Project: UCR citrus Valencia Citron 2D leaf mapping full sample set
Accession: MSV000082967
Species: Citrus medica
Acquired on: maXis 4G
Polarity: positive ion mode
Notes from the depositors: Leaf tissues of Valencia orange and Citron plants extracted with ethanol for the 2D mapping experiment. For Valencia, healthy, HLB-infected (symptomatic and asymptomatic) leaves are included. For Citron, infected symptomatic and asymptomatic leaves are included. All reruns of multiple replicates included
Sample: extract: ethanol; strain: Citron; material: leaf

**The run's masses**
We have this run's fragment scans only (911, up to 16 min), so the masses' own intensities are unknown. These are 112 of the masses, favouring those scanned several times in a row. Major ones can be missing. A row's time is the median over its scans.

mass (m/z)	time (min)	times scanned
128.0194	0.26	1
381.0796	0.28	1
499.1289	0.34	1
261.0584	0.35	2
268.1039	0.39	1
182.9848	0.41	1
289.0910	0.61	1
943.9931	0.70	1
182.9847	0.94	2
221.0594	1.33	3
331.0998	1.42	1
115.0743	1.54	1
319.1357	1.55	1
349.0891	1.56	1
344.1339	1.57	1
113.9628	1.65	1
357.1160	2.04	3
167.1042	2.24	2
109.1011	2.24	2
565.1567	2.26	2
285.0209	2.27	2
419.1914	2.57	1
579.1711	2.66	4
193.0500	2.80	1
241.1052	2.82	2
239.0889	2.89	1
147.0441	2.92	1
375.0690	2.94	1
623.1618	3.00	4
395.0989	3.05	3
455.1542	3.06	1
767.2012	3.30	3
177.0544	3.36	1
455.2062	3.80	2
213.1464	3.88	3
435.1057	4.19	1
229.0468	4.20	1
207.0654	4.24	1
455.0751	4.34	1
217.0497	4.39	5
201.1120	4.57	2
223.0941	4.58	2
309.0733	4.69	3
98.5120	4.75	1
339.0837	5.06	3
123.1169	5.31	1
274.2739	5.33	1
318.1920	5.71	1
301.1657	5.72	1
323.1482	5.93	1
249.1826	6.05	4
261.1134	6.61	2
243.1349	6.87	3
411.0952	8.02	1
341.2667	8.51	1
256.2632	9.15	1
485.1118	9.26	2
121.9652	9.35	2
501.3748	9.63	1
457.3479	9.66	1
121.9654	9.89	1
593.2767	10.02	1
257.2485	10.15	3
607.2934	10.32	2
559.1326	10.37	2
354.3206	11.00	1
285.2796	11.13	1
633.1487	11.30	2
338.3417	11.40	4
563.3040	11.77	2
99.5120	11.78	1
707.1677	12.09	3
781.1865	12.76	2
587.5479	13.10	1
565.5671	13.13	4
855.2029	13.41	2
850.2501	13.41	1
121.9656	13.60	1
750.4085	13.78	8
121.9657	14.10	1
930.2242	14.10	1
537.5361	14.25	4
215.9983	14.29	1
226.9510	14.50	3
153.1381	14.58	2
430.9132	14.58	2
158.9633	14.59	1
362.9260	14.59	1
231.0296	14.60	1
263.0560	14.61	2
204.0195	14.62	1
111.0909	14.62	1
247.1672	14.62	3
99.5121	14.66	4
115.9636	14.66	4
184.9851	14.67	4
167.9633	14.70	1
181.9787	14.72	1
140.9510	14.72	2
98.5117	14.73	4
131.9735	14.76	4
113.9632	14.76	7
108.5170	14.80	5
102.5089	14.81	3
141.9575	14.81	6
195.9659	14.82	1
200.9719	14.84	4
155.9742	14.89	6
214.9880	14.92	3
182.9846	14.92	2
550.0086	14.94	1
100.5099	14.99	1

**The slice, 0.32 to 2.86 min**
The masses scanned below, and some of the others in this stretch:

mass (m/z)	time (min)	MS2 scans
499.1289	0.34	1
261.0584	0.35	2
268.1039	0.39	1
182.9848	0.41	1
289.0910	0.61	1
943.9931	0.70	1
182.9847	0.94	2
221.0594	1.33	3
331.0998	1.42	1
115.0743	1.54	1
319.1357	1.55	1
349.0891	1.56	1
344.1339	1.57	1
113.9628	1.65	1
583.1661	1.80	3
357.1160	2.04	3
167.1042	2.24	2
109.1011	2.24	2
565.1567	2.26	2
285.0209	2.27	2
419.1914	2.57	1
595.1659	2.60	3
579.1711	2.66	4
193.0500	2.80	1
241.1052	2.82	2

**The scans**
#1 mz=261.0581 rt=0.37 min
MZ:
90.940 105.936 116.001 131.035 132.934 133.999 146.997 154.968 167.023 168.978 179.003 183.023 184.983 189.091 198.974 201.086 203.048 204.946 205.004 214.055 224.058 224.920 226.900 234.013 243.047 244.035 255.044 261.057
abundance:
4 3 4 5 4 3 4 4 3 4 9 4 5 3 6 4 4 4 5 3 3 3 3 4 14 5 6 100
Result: Best ion formula, uncertain: C8H14NaO8+. This scan alone may not settle the call.

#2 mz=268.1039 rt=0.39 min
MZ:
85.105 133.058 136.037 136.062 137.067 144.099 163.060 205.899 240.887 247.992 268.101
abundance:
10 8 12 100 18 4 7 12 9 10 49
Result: Tentatively Adenosine, Nc1ncnc2c1ncn2C1OC(CO)C(O)C1O or a related isomer (C10H13N5O4, [M+H]+). Likely class: Purine nucleosides.
Peaks:
- 268.101 C10H14N5O4+ (precursor)
- 163.060 C7H7N4O+
- 136.062 C5H6N5+
Possible structures for C10H13N5O4 [M+H]+ (probability):
- Adenosine, Nc1ncnc2c1ncn2C1OC(CO)C(O)C1O: 0.37
- 2-(6-aminopurin-9-yl)-5-methoxyoxolane-3,4-diol, COC1OC(n2cnc3c(N)ncnc32)C(O)C1O: 0.08
- 3-(6-aminopurin-9-yl)-2-(hydroxymethyl)oxolane-3,4-diol, Nc1ncnc2c1ncn2C1(O)C(O)COC1CO: 0.03
- not listed: 0.52

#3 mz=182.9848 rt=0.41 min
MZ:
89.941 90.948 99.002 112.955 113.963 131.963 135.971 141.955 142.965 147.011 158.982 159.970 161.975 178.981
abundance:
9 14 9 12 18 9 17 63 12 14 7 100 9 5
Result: Likely inorganic or metal-containing ion.

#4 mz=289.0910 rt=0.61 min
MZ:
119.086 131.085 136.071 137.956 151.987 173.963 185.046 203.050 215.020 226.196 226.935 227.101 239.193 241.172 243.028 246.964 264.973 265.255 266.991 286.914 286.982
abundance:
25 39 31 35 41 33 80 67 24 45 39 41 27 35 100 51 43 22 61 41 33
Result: Not annotated.

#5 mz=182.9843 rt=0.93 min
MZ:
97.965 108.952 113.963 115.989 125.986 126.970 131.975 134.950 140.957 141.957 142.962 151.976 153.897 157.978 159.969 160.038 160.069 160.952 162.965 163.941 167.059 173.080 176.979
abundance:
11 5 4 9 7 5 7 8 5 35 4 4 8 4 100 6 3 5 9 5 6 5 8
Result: Likely inorganic or metal-containing ion. This scan alone may not settle the call.

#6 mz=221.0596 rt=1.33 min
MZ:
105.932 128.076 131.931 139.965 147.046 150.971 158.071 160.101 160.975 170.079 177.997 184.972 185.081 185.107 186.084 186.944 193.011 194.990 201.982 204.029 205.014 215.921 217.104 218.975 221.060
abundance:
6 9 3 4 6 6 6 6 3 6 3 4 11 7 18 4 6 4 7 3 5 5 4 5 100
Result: Ion formula C10H10ClN4+; adduct and structure open. This scan alone may not settle the call.

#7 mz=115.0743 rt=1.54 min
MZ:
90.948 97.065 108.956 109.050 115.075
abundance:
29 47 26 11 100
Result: Ion formula C6H11O2+; adduct and structure open. This scan alone may not settle the call.

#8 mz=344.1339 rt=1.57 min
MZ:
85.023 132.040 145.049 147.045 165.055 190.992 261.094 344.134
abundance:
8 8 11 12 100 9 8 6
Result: Ion C15H22NO8+, likely [M+NH4]+ of C15H18O8; structure open. Likely class: Organooxygen compounds.
Peaks:
- 344.134 C15H22NO8+ (precursor)
- 261.094 C11H17O7+ (C4H5NO lost)
- 165.055 C9H9O3+
- 145.049 C6H9O4+

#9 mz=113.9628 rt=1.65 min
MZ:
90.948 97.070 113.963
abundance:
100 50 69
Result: Likely inorganic or metal-containing ion. This scan alone may not settle the call.

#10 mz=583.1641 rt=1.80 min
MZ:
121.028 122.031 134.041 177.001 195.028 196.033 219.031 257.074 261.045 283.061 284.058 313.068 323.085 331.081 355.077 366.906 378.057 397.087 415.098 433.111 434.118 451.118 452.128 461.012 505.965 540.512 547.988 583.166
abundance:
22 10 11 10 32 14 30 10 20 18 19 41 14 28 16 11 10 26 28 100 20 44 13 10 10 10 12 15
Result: Ion formula C26H31O15+; adduct and structure open.
Peaks:
- 583.166 C26H31O15+ (precursor)
- 451.118 C21H23O11+
- 433.111 C21H21O10+
- 415.098 C21H19O9+
- 331.081 C17H15O7+
- 313.068 C17H13O6+
- 283.061 C16H11O5+
- 261.045 C6H13O11+
- 195.028 C9H7O5+
- 177.001 C5H5O7+
- 121.028 C7H5O2+

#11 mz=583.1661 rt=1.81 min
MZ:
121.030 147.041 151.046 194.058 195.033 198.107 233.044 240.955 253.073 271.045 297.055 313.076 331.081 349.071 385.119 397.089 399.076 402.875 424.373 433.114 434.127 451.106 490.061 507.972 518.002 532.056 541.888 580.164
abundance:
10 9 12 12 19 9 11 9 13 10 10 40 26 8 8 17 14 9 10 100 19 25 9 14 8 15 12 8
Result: Ion formula C26H31O15+; adduct and structure open.
Peaks:
- 451.106 C17H23O14+
- 399.076 C13H19O14+
- 331.081 C17H15O7+
- 313.076 C10H17O11+
- 271.045 C11H11O8+
- 233.044 C12H9O5+

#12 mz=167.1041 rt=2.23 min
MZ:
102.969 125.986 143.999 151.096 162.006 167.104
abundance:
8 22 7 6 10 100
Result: Best ion formula, uncertain: C6H11N6+. This scan alone may not settle the call.

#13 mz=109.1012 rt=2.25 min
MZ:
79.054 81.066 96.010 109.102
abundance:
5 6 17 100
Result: Best ion formula, uncertain: C8H13+.

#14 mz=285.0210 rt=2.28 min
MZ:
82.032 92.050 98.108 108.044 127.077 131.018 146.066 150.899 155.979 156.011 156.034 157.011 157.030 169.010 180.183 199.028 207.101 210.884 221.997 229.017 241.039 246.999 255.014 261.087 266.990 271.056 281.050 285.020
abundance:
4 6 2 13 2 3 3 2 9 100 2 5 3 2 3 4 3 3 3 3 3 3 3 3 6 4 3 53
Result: [M+H]+ of C10H9ClN4O2S; best candidate, uncertain: Sulfachloropyridazine, Nc1ccc(S(=O)(=O)Nc2ccc(Cl)nn2)cc1. Likely class: Benzene and substituted derivatives.
Peaks:
- 285.020 C10H10ClN4O2S+ (precursor)
- 199.028 C6H7N4O2S+ (C4H3Cl lost)
- 156.011 C6H6NO2S+
- 108.044 C6H6NO+
- 92.050 C6H6N+
Possible structures for C10H9ClN4O2S [M+H]+ (probability):
- Sulfachloropyridazine, Nc1ccc(S(=O)(=O)Nc2ccc(Cl)nn2)cc1: 0.56
- Sulfaclozine, Nc1ccc(S(=O)(=O)Nc2cncc(Cl)n2)cc1: 0.36
- sulfachlorpyrazine, Nc1ccc(S(=O)(=O)Nc2cnc(Cl)cn2)cc1: 0.04
- not listed: 0.04

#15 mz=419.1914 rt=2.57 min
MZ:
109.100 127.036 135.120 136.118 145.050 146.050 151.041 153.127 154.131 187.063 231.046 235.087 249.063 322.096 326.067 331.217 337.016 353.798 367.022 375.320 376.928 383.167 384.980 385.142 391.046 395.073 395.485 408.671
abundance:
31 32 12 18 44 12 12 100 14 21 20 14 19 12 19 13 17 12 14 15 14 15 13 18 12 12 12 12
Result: Best ion formula, uncertain: C19H31O10+. Much of the strong signal is not assigned to this ion.

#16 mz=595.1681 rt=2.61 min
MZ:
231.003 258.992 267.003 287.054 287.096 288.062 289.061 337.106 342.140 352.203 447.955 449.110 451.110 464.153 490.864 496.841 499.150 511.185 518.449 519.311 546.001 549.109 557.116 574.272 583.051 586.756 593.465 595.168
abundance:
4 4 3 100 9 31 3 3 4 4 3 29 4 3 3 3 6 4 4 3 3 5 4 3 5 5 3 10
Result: Ion formula C27H31O15+; adduct and structure open. Likely class: Flavonoids.
Peaks:
- 595.168 C27H31O15+ (precursor)
- 451.110 C17H23O14+
- 449.110 C21H21O11+
- 287.096 C9H19O10+
- 287.054 C15H11O6+

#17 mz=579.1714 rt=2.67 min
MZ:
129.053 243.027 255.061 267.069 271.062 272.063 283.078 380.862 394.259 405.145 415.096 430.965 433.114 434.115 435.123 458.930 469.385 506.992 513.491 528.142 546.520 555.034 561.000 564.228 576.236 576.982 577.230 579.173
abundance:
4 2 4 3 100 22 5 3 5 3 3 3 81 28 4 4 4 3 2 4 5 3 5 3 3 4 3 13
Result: Tentatively Rhoifolin, CC1OC(OC2C(Oc3cc(O)c4c(=O)cc(-c5ccc(O)cc5)oc4c3)OC(CO)C(O)C2O)C(O)C(O)C1O or a related isomer (C27H30O14, [M+H]+). Likely class: Flavonoids. This scan alone may not settle the call.
Peaks:
- 579.173 C27H31O14+ (precursor)
- 433.114 C21H21O10+
- 283.078 C13H15O7+
- 271.062 C15H11O5+
- 129.053 C6H9O3+
Possible structures for C27H30O14 [M+H]+ (probability):
- Rhoifolin, CC1OC(OC2C(Oc3cc(O)c4c(=O)cc(-c5ccc(O)cc5)oc4c3)OC(CO)C(O)C2O)C(O)C(O)C1O: 0.08
- Isorhoifolin, CC1OC(OCC2OC(Oc3cc(O)c4c(=O)cc(-c5ccc(O)cc5)oc4c3)C(O)C(O)C2O)C(O)C(O)C1O: 0.03
- CC1OC(OC2C(Oc3c(O)cc4oc(-c5ccccc5)cc(=O)c4c3O)OC(CO)C(O)C2O)C(O)C(O)C1O: 0.03
- not listed: 0.86

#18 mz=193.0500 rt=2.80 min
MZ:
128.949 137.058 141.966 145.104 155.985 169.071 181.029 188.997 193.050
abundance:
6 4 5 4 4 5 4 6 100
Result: Best ion formula, uncertain: C10H9O4+.

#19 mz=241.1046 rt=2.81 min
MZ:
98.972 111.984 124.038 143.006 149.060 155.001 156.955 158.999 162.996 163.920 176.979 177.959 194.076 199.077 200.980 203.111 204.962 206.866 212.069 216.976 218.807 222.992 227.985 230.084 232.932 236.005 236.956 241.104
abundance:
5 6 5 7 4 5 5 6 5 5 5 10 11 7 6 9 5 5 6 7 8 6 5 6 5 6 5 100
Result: Best ion formula, uncertain: C10H18NaO5+. This ion alone may not settle the call.

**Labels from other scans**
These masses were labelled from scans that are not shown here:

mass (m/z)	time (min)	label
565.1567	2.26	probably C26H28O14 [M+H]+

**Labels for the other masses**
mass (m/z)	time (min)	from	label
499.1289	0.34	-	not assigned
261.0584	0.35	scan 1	tentatively C8H14NaO8+
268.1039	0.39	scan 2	tentatively Adenosine or an isomer, C10H13N5O4 [M+H]+
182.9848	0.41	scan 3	probably an inorganic or metal-containing ion
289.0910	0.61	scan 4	not assigned
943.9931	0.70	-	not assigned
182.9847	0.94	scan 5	probably an inorganic or metal-containing ion
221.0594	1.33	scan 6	probably C10H10ClN4+
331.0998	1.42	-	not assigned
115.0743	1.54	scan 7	probably C6H11O2+
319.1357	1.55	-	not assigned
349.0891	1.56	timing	probably [M+Na]+ of the molecule that gives 344.1339 (C15H18O8)
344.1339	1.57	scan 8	probably C15H18O8 [M+NH4]+
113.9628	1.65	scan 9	probably an inorganic or metal-containing ion
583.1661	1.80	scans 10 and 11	C26H31O15+
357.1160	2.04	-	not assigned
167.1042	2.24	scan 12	tentatively C6H11N6+
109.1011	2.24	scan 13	tentatively C8H13+
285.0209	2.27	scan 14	tentatively Sulfachloropyridazine, C10H9ClN4O2S [M+H]+, often an added standard
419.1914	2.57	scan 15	tentatively C19H31O10+ (the spectrum may be mixed)
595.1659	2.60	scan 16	C27H31O15+
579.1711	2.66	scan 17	tentatively Rhoifolin or an isomer, C27H30O14 [M+H]+
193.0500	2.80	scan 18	tentatively C10H9O4+
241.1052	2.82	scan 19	tentatively C10H18NaO5+

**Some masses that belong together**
- At 1.57 min, 2 masses probably come from one molecule, C15H18O8: 344.1339 [M+NH4]+ and 349.0891 [M+Na]+.